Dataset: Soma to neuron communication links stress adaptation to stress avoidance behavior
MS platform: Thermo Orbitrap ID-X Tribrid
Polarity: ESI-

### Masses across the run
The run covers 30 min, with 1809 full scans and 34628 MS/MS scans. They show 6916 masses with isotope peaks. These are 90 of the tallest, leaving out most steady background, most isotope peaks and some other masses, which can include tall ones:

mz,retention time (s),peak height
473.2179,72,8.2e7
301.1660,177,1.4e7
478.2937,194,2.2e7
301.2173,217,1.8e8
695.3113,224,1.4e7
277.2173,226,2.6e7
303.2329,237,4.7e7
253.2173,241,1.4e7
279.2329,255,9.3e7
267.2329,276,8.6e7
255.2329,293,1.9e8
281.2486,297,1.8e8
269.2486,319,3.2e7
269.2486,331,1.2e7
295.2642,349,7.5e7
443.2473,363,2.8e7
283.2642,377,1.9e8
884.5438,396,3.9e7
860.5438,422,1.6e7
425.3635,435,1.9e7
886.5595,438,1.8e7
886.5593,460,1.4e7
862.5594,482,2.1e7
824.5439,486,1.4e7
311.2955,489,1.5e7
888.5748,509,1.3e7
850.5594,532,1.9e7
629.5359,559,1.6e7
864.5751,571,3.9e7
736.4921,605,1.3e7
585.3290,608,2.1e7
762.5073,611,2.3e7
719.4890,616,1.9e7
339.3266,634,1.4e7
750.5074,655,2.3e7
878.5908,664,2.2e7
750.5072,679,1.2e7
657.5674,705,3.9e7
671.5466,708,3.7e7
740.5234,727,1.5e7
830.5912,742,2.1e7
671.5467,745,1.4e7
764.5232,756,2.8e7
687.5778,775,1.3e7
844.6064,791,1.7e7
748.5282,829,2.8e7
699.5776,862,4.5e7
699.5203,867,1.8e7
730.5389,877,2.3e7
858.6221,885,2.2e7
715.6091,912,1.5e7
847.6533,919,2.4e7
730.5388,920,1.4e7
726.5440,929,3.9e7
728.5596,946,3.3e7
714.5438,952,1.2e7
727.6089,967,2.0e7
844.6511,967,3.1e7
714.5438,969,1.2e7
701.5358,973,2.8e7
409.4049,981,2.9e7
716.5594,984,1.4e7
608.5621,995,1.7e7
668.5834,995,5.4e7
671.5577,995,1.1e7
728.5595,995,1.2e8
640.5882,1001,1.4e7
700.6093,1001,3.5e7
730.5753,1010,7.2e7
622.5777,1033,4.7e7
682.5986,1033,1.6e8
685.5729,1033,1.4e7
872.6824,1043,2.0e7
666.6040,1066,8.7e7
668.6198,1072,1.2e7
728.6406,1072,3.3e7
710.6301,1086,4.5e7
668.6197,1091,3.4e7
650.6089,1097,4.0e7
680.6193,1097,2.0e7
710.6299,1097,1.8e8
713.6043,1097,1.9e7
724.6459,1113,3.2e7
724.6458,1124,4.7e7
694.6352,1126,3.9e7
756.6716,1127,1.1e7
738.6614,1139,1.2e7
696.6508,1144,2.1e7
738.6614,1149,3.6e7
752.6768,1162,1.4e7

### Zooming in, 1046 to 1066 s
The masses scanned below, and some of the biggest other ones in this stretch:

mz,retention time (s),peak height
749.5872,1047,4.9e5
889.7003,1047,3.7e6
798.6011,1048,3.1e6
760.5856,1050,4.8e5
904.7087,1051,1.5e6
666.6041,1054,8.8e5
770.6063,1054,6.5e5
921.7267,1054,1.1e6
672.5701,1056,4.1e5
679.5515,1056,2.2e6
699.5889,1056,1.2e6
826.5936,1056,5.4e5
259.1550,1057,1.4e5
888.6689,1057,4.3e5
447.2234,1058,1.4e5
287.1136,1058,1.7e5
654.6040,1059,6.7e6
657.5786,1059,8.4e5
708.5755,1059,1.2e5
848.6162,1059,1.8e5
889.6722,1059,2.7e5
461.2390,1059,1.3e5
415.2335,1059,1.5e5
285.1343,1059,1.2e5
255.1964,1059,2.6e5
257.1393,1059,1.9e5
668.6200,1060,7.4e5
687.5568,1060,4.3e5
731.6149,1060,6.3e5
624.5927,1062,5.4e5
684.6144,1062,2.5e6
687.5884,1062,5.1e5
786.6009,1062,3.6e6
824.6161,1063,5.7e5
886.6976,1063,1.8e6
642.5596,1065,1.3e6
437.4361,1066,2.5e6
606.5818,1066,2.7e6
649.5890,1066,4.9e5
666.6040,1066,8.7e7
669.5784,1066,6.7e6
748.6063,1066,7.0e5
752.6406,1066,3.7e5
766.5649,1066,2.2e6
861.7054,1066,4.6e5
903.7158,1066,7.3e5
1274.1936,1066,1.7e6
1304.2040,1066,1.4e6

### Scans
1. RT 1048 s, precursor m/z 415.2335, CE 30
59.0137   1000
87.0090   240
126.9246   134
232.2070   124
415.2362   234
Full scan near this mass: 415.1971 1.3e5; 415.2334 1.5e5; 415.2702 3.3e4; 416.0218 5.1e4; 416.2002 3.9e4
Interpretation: Assigned ions: 87.0090 C3H3O3-, 59.0137 C2H3O2-. Ion formula probably C21H35O8-. The spectrum may be mixed.

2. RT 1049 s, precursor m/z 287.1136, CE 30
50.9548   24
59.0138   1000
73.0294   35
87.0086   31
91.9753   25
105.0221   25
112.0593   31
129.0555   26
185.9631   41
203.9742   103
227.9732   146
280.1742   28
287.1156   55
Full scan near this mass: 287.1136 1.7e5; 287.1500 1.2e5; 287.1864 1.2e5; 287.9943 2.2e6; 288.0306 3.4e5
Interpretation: Ion formula probably C13H19O7-. The spectrum may be mixed.

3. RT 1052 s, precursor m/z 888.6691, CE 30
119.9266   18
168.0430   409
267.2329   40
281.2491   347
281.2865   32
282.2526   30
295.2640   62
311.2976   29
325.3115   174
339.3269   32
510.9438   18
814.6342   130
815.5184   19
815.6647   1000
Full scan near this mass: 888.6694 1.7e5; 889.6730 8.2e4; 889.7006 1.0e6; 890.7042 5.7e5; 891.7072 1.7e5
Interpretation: Assigned product ions: 814.6342 C46H89NO8P-, 325.3115 C21H41O2-, 295.2640 C19H35O2-, 281.2491 C18H33O2-, 168.0430 C4H11NO4P-. The fragments point to phosphatidylcholine: PC 18:1_21:0, C47H92NO8P, [M+CH3COO]-. Chain lengths come from the fragments; sn-positions and double-bond positions are open.

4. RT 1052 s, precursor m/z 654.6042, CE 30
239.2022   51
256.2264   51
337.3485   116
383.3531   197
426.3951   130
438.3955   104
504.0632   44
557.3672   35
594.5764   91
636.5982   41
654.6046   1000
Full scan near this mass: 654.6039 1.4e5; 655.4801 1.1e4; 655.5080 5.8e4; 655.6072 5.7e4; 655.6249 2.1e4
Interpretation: Fragment formulas: 438.3955 C27H52NO3-, 426.3951 C26H52NO3-, 383.3531 C24H47O3-, 337.3485 C23H45O-, 239.2022 C15H27O2-. The ion is C40H80NO5-. Class: Sphingolipids.

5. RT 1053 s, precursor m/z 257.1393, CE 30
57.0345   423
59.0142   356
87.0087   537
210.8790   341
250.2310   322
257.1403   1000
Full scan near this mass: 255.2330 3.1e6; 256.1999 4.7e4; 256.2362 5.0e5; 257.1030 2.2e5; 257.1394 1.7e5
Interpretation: Assigned ions: 87.0087 C3H3O3-, 57.0345 C3H5O-. The ion is C13H21O5-.
Chance of each structure for C13H22O5 [M-H]-:
- 2-(2,3-dihydroxypropanoyl)-3,7-dimethyloct-6-enoic acid, CC(C)=CCCC(C)C(C(=O)O)C(=O)C(O)CO (0.09)
- Phomolide H, CCCC1CC(O)C(O)C=CC(OC)CC(=O)O1 (0.04)
- none of these (0.87)

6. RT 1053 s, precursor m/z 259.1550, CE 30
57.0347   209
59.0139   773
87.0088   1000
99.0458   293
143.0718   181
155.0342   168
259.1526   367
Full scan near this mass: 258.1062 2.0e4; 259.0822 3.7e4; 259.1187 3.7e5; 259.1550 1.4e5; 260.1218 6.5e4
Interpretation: Fragments: 99.0458 C5H7O2-, 87.0088 C3H3O3-, 59.0139 C2H3O2-, 57.0347 C3H5O-. The ion is C13H23O5-.

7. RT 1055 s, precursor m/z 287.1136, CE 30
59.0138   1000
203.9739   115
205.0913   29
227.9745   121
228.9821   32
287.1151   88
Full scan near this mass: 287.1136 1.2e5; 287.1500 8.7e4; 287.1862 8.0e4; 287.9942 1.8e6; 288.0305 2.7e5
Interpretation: Ion formula probably C13H19O7-. The spectrum may be mixed.

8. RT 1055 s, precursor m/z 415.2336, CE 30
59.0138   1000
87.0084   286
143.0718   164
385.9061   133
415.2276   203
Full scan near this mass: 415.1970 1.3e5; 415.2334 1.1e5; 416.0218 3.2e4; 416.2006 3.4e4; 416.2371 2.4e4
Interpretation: Fragments: 87.0084 C3H3O3-, 59.0138 C2H3O2-. The ion is C21H35O8-.

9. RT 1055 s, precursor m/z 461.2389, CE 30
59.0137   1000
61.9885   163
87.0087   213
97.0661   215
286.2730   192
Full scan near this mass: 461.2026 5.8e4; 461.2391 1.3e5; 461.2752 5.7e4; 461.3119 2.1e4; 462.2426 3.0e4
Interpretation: Fragments: 97.0661 C6H9O-, 87.0087 C3H3O3-, 59.0137 C2H3O2-. Ion formula probably C22H37O10-. The spectrum may be mixed.

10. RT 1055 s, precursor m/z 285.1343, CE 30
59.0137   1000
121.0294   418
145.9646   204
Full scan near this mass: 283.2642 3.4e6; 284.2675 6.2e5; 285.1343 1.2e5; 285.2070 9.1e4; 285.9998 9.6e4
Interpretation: Fragments: 121.0294 C7H5O2-, 59.0137 C2H3O2-. Ion formula probably C14H21O6-. The spectrum may be mixed.

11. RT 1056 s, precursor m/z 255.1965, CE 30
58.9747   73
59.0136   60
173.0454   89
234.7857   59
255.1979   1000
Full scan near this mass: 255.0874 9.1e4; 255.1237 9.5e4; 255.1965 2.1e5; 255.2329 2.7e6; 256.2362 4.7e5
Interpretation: The ion is C15H27O3-. This scan alone may not settle the call. The spectrum may be mixed.

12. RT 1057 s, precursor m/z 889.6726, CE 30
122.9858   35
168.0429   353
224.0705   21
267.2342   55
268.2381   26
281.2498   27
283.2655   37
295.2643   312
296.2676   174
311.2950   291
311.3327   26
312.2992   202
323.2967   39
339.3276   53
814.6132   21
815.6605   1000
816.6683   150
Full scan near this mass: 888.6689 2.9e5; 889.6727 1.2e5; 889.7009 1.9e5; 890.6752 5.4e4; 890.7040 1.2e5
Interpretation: Ion formula probably C49H95NO10P-. The selected precursor is its M+1 isotope peak. The spectrum may be mixed.

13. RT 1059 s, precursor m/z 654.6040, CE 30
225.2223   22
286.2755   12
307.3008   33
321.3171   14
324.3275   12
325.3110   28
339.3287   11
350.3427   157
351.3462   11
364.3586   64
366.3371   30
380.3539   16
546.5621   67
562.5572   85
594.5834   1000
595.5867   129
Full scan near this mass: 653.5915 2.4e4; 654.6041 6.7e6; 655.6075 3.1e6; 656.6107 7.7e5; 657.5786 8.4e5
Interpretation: Peaks explained: 594.5834 C38H76NO3-, 562.5572 C37H72NO2-, 350.3427 C23H44NO-. The ion is C40H80NO5-. Class: Sphingolipids.

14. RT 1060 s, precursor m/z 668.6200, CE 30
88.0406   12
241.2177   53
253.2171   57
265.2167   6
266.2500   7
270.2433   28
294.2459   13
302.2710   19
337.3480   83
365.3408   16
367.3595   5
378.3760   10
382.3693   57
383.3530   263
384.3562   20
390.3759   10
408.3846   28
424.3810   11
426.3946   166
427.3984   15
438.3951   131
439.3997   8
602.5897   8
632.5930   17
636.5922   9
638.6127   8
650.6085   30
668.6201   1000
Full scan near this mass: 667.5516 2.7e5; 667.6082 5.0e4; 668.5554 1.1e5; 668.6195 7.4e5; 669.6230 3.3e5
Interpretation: Assigned ions: 438.3951 C27H52NO3-, 426.3946 C26H52NO3-, 383.3530 C24H47O3-. The ion is C41H82NO5-.

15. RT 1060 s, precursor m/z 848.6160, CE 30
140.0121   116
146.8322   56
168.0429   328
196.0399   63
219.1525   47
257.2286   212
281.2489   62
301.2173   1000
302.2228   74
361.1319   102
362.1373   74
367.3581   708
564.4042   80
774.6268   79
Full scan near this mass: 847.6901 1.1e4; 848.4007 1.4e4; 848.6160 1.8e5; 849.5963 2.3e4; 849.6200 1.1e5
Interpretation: Fragments: 564.4042 C29H59NO7P-, 367.3581 C24H47O2-, 362.1373 C15H25NO7P-, 301.2173 C20H29O2-, 168.0429 C4H11NO4P-, 140.0121 C2H7NO4P-. Lipid: PE 20:5_24:0 (C49H88NO8P, [M-H]-). Double-bond positions are not determined.

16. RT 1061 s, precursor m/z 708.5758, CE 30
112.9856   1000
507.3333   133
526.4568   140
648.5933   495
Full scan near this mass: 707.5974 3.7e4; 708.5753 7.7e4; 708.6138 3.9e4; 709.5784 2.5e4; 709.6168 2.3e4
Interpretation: The ion is C40H77F3NO5-. Class: Sphingolipids. This ion alone may not settle the call.

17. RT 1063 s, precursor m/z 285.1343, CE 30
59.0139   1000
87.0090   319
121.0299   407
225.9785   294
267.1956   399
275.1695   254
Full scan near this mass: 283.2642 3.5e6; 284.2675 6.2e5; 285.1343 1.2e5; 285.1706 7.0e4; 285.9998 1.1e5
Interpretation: Assigned product ions: 121.0299 C7H5O2-, 59.0139 C2H3O2-. Ion formula probably C14H21O6-. The spectrum may be mixed.

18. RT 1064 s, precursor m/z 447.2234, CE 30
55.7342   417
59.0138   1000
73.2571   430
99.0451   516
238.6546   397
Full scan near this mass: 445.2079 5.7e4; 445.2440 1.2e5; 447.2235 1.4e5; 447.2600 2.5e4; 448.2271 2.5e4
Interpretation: Ion formula probably C21H35O10-. This scan alone may not settle the call.

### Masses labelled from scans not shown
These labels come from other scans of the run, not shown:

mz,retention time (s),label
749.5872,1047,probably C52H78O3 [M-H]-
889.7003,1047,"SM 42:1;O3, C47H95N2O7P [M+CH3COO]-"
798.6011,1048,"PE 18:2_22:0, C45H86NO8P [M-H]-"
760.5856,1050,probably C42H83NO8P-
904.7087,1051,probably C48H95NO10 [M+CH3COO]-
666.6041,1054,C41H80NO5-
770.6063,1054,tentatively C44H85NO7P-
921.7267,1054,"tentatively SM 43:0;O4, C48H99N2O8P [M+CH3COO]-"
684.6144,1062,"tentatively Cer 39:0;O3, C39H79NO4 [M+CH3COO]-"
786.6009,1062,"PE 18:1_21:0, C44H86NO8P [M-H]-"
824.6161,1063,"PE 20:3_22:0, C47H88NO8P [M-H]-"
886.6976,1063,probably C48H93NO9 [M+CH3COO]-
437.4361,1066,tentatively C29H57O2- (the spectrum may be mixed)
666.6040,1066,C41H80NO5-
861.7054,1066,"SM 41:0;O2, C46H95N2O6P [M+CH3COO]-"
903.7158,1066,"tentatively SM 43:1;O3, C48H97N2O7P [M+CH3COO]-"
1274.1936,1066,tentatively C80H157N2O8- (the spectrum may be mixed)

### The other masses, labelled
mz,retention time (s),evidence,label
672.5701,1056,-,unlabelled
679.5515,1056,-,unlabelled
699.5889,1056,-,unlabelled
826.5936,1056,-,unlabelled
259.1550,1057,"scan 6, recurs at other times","C13H23O5- (perhaps background, or a peak's tail)"
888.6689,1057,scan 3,"PC 18:1_21:0, C47H92NO8P [M+CH3COO]-"
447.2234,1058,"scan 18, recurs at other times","tentatively C21H35O10- (perhaps background, or a peak's tail)"
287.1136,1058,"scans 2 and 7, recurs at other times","tentatively C13H19O7- (the spectrum may be mixed) (perhaps background, or a peak's tail)"
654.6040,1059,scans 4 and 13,C40H80NO5-
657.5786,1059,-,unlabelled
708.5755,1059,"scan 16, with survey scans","probably an isotope peak of 705.5672, and not the ion that its scan alone suggests"
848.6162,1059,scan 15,"PE 20:5_24:0, C49H88NO8P [M-H]-"
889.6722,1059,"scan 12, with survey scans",probably an isotope peak of 888.6689
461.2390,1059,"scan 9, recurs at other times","tentatively C22H37O10- (the spectrum may be mixed) (perhaps background, or a peak's tail)"
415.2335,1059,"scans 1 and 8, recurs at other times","tentatively C21H35O8- (the spectrum may be mixed) (perhaps background, or a peak's tail)"
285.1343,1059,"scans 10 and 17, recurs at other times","tentatively C14H21O6- (the spectrum may be mixed) (perhaps background, or a peak's tail)"
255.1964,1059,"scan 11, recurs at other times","probably C15H27O3- (the spectrum may be mixed) (perhaps background, or a peak's tail)"
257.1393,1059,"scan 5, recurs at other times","C13H21O5- (perhaps background, or a peak's tail)"
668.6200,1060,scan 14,C41H82NO5-
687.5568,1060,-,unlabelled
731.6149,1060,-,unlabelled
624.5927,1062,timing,probably [M-H]- of the molecule that gives 684.6144 (tentatively Cer 39:0;O3)
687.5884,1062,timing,probably [M+NO3]- of the molecule that gives 684.6144 (tentatively Cer 39:0;O3)
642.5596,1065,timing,probably [M+Cl]- of the molecule that gives 666.6040 (C39H77NO3)
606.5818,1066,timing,probably [M-H]- of the molecule that gives 666.6040 (C39H77NO3)
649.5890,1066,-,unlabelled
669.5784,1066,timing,probably [M+NO3]- of the molecule that gives 666.6040 (C39H77NO3)
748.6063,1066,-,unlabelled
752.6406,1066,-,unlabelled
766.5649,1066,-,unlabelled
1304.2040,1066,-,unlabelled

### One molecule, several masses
- At 1062 s, 3 masses probably come from one molecule, tentatively Cer 39:0;O3 (C39H79NO4): 684.6144 [M+CH3COO]-, 624.5927 [M-H]- and 687.5884 [M+NO3]-.
- At 1066 s, 4 masses probably come from one molecule, C39H77NO3: 666.6040 [M+CH3COO]-, 606.5818 [M-H]-, 642.5596 [M+Cl]- and 669.5784 [M+NO3]-.